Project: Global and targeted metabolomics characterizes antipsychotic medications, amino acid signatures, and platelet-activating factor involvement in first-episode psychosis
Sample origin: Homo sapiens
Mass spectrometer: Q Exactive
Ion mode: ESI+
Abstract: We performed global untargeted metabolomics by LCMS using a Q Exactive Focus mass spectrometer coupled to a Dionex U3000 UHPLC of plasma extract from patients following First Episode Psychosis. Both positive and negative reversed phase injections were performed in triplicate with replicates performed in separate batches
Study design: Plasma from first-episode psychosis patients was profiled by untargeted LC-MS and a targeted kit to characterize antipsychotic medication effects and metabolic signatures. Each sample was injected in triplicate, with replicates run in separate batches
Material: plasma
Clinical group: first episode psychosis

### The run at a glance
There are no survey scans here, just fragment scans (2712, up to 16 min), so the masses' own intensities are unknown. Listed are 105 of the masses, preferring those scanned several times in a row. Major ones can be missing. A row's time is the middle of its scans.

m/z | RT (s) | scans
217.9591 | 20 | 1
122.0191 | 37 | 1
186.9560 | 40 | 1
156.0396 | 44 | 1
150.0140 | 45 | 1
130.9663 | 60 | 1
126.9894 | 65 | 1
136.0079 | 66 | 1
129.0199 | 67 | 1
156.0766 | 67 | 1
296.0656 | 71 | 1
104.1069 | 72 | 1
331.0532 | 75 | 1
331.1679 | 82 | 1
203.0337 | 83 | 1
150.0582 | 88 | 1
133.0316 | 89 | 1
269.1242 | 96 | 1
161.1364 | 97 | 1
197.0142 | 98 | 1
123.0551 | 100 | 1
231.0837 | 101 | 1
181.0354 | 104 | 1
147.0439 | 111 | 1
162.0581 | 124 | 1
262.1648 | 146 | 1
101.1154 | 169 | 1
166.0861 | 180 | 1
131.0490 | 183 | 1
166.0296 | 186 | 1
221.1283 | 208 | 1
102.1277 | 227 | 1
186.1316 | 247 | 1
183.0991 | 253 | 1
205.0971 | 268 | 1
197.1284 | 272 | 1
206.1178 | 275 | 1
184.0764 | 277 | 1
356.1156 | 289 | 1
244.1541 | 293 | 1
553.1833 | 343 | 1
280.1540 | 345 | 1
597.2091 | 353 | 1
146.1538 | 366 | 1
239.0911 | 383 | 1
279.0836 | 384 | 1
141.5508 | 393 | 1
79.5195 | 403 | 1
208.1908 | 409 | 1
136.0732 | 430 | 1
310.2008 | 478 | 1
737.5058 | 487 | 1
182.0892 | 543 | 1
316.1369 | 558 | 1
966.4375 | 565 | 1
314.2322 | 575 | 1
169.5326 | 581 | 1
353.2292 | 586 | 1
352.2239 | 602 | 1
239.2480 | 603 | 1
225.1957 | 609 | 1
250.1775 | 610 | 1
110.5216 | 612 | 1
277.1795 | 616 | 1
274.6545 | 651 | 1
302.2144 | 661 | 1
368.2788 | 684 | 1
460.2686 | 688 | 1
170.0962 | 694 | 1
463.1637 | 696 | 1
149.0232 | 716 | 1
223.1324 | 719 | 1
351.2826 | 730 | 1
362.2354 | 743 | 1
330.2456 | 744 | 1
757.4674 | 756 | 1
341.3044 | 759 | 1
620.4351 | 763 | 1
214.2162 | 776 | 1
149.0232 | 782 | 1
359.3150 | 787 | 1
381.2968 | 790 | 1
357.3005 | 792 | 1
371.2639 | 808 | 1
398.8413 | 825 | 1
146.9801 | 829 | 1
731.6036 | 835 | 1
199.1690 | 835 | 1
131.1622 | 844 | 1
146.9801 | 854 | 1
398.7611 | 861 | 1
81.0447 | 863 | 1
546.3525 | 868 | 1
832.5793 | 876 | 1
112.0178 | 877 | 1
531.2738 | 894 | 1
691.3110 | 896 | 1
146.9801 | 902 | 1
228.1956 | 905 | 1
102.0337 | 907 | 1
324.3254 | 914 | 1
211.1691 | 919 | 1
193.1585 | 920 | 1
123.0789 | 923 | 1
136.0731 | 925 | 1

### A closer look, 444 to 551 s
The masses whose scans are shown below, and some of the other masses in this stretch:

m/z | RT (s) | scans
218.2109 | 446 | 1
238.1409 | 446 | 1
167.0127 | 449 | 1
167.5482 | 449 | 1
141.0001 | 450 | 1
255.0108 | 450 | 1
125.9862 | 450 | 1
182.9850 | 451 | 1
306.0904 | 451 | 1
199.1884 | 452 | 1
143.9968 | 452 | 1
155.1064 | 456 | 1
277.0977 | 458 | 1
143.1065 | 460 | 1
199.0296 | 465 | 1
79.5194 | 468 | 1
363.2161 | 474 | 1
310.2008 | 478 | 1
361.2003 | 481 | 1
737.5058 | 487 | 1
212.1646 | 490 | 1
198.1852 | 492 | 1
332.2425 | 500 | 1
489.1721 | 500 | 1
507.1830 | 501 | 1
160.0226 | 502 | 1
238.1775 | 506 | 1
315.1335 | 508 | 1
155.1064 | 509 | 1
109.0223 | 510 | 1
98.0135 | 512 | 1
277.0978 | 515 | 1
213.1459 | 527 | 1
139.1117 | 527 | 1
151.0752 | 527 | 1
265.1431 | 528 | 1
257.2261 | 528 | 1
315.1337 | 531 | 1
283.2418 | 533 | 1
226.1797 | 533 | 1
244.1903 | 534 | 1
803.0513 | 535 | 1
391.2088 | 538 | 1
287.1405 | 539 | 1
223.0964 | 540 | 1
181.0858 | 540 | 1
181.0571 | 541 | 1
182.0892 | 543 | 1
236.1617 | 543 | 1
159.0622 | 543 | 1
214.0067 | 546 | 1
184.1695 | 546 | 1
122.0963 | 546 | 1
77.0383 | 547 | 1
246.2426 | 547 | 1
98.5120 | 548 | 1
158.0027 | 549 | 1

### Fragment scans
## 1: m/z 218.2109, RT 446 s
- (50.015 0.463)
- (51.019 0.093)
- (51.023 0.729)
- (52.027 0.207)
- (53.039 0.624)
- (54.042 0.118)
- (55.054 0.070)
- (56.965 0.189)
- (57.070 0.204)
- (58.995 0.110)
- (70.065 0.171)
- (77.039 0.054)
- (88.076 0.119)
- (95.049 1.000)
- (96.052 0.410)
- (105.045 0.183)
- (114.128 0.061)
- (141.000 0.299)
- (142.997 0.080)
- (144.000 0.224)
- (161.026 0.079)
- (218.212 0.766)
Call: Tentative composition C12H28NO2+.

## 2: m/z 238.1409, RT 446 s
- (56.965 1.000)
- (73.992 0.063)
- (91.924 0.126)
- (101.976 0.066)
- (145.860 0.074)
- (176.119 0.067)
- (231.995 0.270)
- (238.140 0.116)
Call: The ion is C11H21NNaO3+. Another ion of the same compound would help confirm this. Some main peaks are unassigned, so the spectrum may be mixed.

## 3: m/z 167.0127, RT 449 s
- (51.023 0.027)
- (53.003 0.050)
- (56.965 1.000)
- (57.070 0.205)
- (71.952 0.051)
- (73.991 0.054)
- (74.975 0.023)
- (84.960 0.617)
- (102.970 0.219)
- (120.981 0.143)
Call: Reads as inorganic or metal-containing ion. Estimated probability 0.80.

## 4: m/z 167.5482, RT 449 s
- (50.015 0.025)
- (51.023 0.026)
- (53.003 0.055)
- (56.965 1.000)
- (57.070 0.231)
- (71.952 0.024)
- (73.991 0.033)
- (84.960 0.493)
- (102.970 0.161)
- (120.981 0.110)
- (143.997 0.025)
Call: Reads as inorganic or metal-containing ion. Estimated probability 0.80.

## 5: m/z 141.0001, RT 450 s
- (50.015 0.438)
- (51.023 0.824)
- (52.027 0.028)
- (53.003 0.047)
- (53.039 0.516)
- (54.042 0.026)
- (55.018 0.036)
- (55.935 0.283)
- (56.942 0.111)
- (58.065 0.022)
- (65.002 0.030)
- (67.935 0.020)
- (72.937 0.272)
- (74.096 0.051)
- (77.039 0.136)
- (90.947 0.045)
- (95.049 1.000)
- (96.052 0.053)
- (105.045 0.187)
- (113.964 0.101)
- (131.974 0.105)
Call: The ion is C6H5O2S+. Some main peaks are unassigned, so the spectrum may be mixed.

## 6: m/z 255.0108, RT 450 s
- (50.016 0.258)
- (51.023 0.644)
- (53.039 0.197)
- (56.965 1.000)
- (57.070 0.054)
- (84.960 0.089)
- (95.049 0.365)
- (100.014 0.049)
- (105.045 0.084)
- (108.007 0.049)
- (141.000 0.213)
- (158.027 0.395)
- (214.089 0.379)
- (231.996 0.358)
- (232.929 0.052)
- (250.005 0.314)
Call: Small ions: 53.039 C4H5+, 51.023 C4H3+. Formula: undetermined. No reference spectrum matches.

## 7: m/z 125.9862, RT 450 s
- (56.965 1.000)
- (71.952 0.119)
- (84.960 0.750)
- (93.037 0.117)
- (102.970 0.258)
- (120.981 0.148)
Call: Reads as inorganic or metal-containing ion. Estimated probability 0.80.

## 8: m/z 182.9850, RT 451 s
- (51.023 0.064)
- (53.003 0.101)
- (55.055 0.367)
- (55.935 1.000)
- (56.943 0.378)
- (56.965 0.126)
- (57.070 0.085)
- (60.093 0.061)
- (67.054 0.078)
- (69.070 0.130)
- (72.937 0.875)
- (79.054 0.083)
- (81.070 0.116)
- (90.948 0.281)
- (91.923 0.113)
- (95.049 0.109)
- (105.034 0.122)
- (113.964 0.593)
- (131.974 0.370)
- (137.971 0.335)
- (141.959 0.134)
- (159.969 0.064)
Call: Reads as inorganic or metal-containing ion. Estimated probability 0.80.

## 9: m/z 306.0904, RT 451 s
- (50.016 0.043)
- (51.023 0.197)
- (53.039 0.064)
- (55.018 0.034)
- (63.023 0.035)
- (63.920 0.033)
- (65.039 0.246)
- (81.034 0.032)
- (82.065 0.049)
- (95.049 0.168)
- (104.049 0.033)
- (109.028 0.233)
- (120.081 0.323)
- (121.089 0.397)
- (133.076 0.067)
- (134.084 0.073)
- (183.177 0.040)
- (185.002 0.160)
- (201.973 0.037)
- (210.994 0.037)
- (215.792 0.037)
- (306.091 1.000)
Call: Likely 4-[[4-(dimethylamino)phenyl]diazenyl]benzenesulfonic acid, CN(C)c1ccc(N=Nc2ccc(S(=O)(=O)O)cc2)cc1 (C14H15N3O3S, [M+H]+). Estimated probability 0.74. Class: Organonitrogen compounds.
Peak formulas, by exact mass: 50.016 = C4H2+•; 51.023 = C4H3+; 53.039 = C4H5+; 55.018 = C3H3O+; 63.023 = C5H3+; 65.039 = C5H5+; 81.034 = C5H5O+; 82.065 = C5H8N+; 95.049 = C6H7O+; 104.049 = C7H6N+; 109.028 = C6H5O2+; 120.081 = C8H10N+ from *c1ccc(N(C)C)cc1; 121.089 = C8H11N+•; 133.076 = C8H9N2+; 134.084 = C8H10N2+•; 185.002 = C6H5N2O3S+ from *N=Nc1ccc(S(=O)(=O)O)cc1; 306.091 = precursor
Ranked candidates for C14H15N3O3S [M+H]+: 4-[[4-(dimethylamino)phenyl]diazenyl]benzenesulfonic acid, CN(C)c1ccc(N=Nc2ccc(S(=O)(=O)O)cc2)cc1 (74%); not listed (26%)

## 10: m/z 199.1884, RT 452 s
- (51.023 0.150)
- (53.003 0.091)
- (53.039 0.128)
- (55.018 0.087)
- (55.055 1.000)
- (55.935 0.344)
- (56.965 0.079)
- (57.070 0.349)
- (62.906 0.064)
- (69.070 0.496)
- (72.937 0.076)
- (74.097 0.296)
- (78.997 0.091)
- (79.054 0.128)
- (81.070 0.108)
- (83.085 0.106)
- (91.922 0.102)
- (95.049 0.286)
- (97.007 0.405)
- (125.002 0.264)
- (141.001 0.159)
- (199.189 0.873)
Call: C12H24NO+; most likely C12H23NO as [M+H]+. No structure assigned. The selected precursor is its M+1 isotope peak. Estimated probability 0.92.

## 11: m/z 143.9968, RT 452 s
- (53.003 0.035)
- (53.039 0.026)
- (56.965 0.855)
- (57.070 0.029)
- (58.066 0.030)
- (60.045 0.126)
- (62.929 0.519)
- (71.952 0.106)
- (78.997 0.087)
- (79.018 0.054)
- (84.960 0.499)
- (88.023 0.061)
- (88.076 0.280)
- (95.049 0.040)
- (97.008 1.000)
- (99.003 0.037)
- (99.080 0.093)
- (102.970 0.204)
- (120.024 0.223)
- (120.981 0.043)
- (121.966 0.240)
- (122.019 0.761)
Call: Reads as inorganic or metal-containing ion. This scan alone may not settle the call. Estimated probability 0.78.

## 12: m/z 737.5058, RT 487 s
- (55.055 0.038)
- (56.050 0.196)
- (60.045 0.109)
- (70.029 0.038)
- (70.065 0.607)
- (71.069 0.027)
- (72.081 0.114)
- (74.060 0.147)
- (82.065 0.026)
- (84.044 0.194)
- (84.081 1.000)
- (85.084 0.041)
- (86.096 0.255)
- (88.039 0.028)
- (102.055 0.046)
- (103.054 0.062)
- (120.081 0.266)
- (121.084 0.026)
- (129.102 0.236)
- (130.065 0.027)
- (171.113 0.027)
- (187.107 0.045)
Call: Small ions: 129.102 C6H13N2O+, 120.081 C8H10N+, 103.054 C8H7+, 86.096 C5H12N+, 84.081 C5H10N+, 84.044 C4H6NO+, 74.060 C3H8NO+, 72.081 C4H10N+, 70.065 C4H8N+, 60.045 C2H6NO+, 56.050 C3H6N+. Formula: undetermined. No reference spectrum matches.

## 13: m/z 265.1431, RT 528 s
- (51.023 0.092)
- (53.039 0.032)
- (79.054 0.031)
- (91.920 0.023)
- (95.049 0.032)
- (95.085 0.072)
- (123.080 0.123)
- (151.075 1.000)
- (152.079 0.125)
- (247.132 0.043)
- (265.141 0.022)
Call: The ion is C15H21O4+. Estimated probability 1.00. Class: Benzopyrans.
Peak formulas, by exact mass: 51.023 = C4H3+; 95.085 = C7H11+; 123.080 = C8H11O+; 151.075 = C9H11O2+; 247.132 = C15H19O3+; 265.141 = precursor

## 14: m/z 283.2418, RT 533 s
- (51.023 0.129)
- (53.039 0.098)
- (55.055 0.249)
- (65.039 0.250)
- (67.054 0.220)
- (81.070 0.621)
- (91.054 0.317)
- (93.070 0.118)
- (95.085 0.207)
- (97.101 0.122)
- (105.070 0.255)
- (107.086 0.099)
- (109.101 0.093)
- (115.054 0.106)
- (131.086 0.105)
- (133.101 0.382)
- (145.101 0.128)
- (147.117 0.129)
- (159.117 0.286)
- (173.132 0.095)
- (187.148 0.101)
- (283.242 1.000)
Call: Tentative composition C21H31+. Estimated probability 0.66.
Peak formulas, by exact mass: 51.023 = C4H3+; 53.039 = C4H5+; 55.055 = C4H7+; 65.039 = C5H5+; 67.054 = C5H7+; 81.070 = C6H9+; 91.054 = C7H7+; 93.070 = C7H9+; 95.085 = C7H11+; 97.101 = C7H13+; 105.070 = C8H9+; 107.086 = C8H11+; 109.101 = C8H13+; 115.054 = C9H7+; 131.086 = C10H11+; 133.101 = C10H13+; 145.101 = C11H13+; 147.117 = C11H15+; 159.117 = C12H15+; 173.132 = C13H17+; 187.148 = C14H19+; 283.242 = precursor

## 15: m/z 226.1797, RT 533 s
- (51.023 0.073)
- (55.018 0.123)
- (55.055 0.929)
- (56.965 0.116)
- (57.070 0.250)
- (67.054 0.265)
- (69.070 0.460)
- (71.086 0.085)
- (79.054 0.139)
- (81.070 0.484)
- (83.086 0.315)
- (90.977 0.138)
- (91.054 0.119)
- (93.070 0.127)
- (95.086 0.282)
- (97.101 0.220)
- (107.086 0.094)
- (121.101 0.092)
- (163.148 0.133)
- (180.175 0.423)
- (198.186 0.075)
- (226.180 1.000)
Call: The ion is C13H24NO2+. Estimated probability 1.00.
Peak formulas, by exact mass: 51.023 = C4H3+; 55.018 = C3H3O+; 55.055 = C4H7+; 57.070 = C4H9+; 67.054 = C5H7+; 69.070 = C5H9+; 71.086 = C5H11+; 79.054 = C6H7+; 81.070 = C6H9+; 83.086 = C6H11+; 91.054 = C7H7+; 93.070 = C7H9+; 95.086 = C7H11+; 97.101 = C7H13+; 107.086 = C8H11+; 121.101 = C9H13+; 163.148 = C12H19+; 180.175 = C12H22N+; 198.186 = C12H24NO+; 226.180 = precursor

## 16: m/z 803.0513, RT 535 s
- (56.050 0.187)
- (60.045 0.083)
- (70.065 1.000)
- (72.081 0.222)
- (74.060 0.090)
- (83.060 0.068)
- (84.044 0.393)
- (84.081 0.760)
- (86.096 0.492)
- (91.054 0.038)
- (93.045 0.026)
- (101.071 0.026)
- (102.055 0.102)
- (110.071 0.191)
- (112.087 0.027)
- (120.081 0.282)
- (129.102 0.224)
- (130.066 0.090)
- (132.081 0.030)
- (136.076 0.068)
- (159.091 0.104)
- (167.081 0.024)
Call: Small ions: 159.091 C10H11N2+, 136.076 C8H10NO+, 130.066 C9H8N+, 129.102 C6H13N2O+, 120.081 C8H10N+, 110.071 C5H8N3+, 102.055 C4H8NO2+, 86.096 C5H12N+, 84.081 C5H10N+, 84.044 C4H6NO+, 83.060 C4H7N2+, 74.060 C3H8NO+, 72.081 C4H10N+, 70.065 C4H8N+, 60.045 C2H6NO+, 56.050 C3H6N+. Formula: undetermined. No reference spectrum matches.

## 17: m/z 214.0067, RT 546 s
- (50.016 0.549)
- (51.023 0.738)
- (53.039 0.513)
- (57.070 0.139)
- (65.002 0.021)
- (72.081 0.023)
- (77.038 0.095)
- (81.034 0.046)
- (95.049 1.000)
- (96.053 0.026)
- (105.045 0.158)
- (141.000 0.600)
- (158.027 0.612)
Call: Formula: undetermined. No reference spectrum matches.

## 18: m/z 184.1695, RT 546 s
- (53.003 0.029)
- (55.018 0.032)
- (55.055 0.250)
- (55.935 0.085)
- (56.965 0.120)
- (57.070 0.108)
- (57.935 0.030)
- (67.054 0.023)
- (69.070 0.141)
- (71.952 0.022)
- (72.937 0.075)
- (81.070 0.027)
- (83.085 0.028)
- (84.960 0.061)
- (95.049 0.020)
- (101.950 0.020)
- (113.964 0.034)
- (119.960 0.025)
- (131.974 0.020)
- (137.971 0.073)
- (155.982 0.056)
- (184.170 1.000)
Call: Tentative composition C11H22NO+. Estimated probability 0.87.
Peak formulas, by exact mass: 53.003 = C3HO+; 55.018 = C3H3O+; 55.055 = C4H7+; 57.070 = C4H9+; 67.054 = C5H7+; 69.070 = C5H9+; 81.070 = C6H9+; 83.085 = C6H11+; 95.049 = C6H7O+; 184.170 = precursor

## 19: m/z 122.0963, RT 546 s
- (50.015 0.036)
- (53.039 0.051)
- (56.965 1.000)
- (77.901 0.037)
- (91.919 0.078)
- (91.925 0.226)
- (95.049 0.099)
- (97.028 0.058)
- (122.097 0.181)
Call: Tentative composition C8H12N+. Some main peaks are unassigned, so the spectrum may be mixed.

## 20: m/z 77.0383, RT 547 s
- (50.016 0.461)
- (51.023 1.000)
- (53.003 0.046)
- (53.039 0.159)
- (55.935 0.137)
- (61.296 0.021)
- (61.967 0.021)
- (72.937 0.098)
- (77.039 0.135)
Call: [M+H-H2O]+ of C6H6O; best candidate, uncertain: Phenol, Oc1ccccc1. Estimated probability 0.68.
Peak formulas, by exact mass: 50.016 = C4H2+•; 51.023 = C4H3+; 77.039 = precursor
Ranked candidates for C6H6O [M+H-H2O]+: Phenol, Oc1ccccc1 (68%); not listed (32%)

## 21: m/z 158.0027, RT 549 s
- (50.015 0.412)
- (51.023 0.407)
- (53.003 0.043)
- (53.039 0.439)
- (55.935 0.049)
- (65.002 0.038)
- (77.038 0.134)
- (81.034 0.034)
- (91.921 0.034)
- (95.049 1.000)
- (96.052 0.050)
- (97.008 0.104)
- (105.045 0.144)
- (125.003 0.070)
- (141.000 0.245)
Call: Formula: undetermined. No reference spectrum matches.

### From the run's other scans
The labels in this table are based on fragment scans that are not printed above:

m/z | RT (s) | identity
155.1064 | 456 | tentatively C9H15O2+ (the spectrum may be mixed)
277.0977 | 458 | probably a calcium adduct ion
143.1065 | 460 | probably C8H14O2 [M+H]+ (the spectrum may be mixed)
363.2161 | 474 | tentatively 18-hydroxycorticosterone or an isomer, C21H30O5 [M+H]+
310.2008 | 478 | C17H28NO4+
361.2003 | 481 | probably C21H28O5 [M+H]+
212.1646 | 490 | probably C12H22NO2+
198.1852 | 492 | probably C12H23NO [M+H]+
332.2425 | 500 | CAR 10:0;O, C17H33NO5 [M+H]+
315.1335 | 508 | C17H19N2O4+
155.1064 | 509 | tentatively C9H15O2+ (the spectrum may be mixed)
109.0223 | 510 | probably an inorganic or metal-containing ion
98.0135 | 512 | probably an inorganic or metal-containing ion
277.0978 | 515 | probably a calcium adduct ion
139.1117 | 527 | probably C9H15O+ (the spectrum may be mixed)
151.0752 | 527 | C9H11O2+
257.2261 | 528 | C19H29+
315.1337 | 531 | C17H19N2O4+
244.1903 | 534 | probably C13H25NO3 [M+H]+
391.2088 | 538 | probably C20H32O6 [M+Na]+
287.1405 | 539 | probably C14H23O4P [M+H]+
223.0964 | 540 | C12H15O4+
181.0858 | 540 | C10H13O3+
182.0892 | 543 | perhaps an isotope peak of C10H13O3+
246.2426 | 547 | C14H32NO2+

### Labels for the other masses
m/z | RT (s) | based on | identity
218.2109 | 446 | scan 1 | tentatively C12H28NO2+
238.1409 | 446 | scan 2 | probably C11H21NNaO3+ (the spectrum may be mixed)
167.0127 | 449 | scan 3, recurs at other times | probably an inorganic or metal-containing ion (perhaps background, or a peak's tail)
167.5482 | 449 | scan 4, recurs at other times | probably an inorganic or metal-containing ion (perhaps background, or a peak's tail)
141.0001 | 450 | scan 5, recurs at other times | probably C6H5O2S+ (the spectrum may be mixed) (perhaps background, or a peak's tail)
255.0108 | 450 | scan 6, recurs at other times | no label (perhaps background, or a peak's tail)
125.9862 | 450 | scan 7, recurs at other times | probably an inorganic or metal-containing ion (perhaps background, or a peak's tail)
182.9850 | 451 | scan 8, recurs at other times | probably an inorganic or metal-containing ion (perhaps background, or a peak's tail)
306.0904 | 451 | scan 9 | likely 4-[[4-(dimethylamino)phenyl]diazenyl]benzenesulfonic acid, C14H15N3O3S [M+H]+
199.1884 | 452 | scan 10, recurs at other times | perhaps an isotope peak of C12H24NO+ (perhaps background, or a peak's tail)
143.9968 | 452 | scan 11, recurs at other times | probably an inorganic or metal-containing ion (perhaps background, or a peak's tail)
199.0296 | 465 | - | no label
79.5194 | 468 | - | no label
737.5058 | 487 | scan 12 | no label
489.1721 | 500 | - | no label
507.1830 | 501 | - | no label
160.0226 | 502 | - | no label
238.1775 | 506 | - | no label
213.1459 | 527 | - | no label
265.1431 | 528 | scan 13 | C15H21O4+
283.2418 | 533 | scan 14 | tentatively C21H31+
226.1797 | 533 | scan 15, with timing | probably [M+H-H2O]+ of the molecule that gives 244.1903 (C13H25NO3)
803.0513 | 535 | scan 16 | no label
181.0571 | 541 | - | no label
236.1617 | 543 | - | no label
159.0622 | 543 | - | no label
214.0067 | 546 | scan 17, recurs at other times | no label (perhaps background, or a peak's tail)
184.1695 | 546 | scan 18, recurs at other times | tentatively C11H22NO+ (perhaps background, or a peak's tail)
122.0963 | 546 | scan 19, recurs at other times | tentatively C8H12N+ (the spectrum may be mixed) (perhaps background, or a peak's tail)
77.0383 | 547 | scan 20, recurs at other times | tentatively Phenol, C6H6O [M+H-H2O]+ (perhaps background, or a peak's tail)
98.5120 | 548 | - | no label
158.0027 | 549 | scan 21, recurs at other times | no label (perhaps background, or a peak's tail)

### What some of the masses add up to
- At 534 s, 2 masses probably come from one molecule, C13H25NO3: 244.1903 [M+H]+ and 226.1797 [M+H-H2O]+.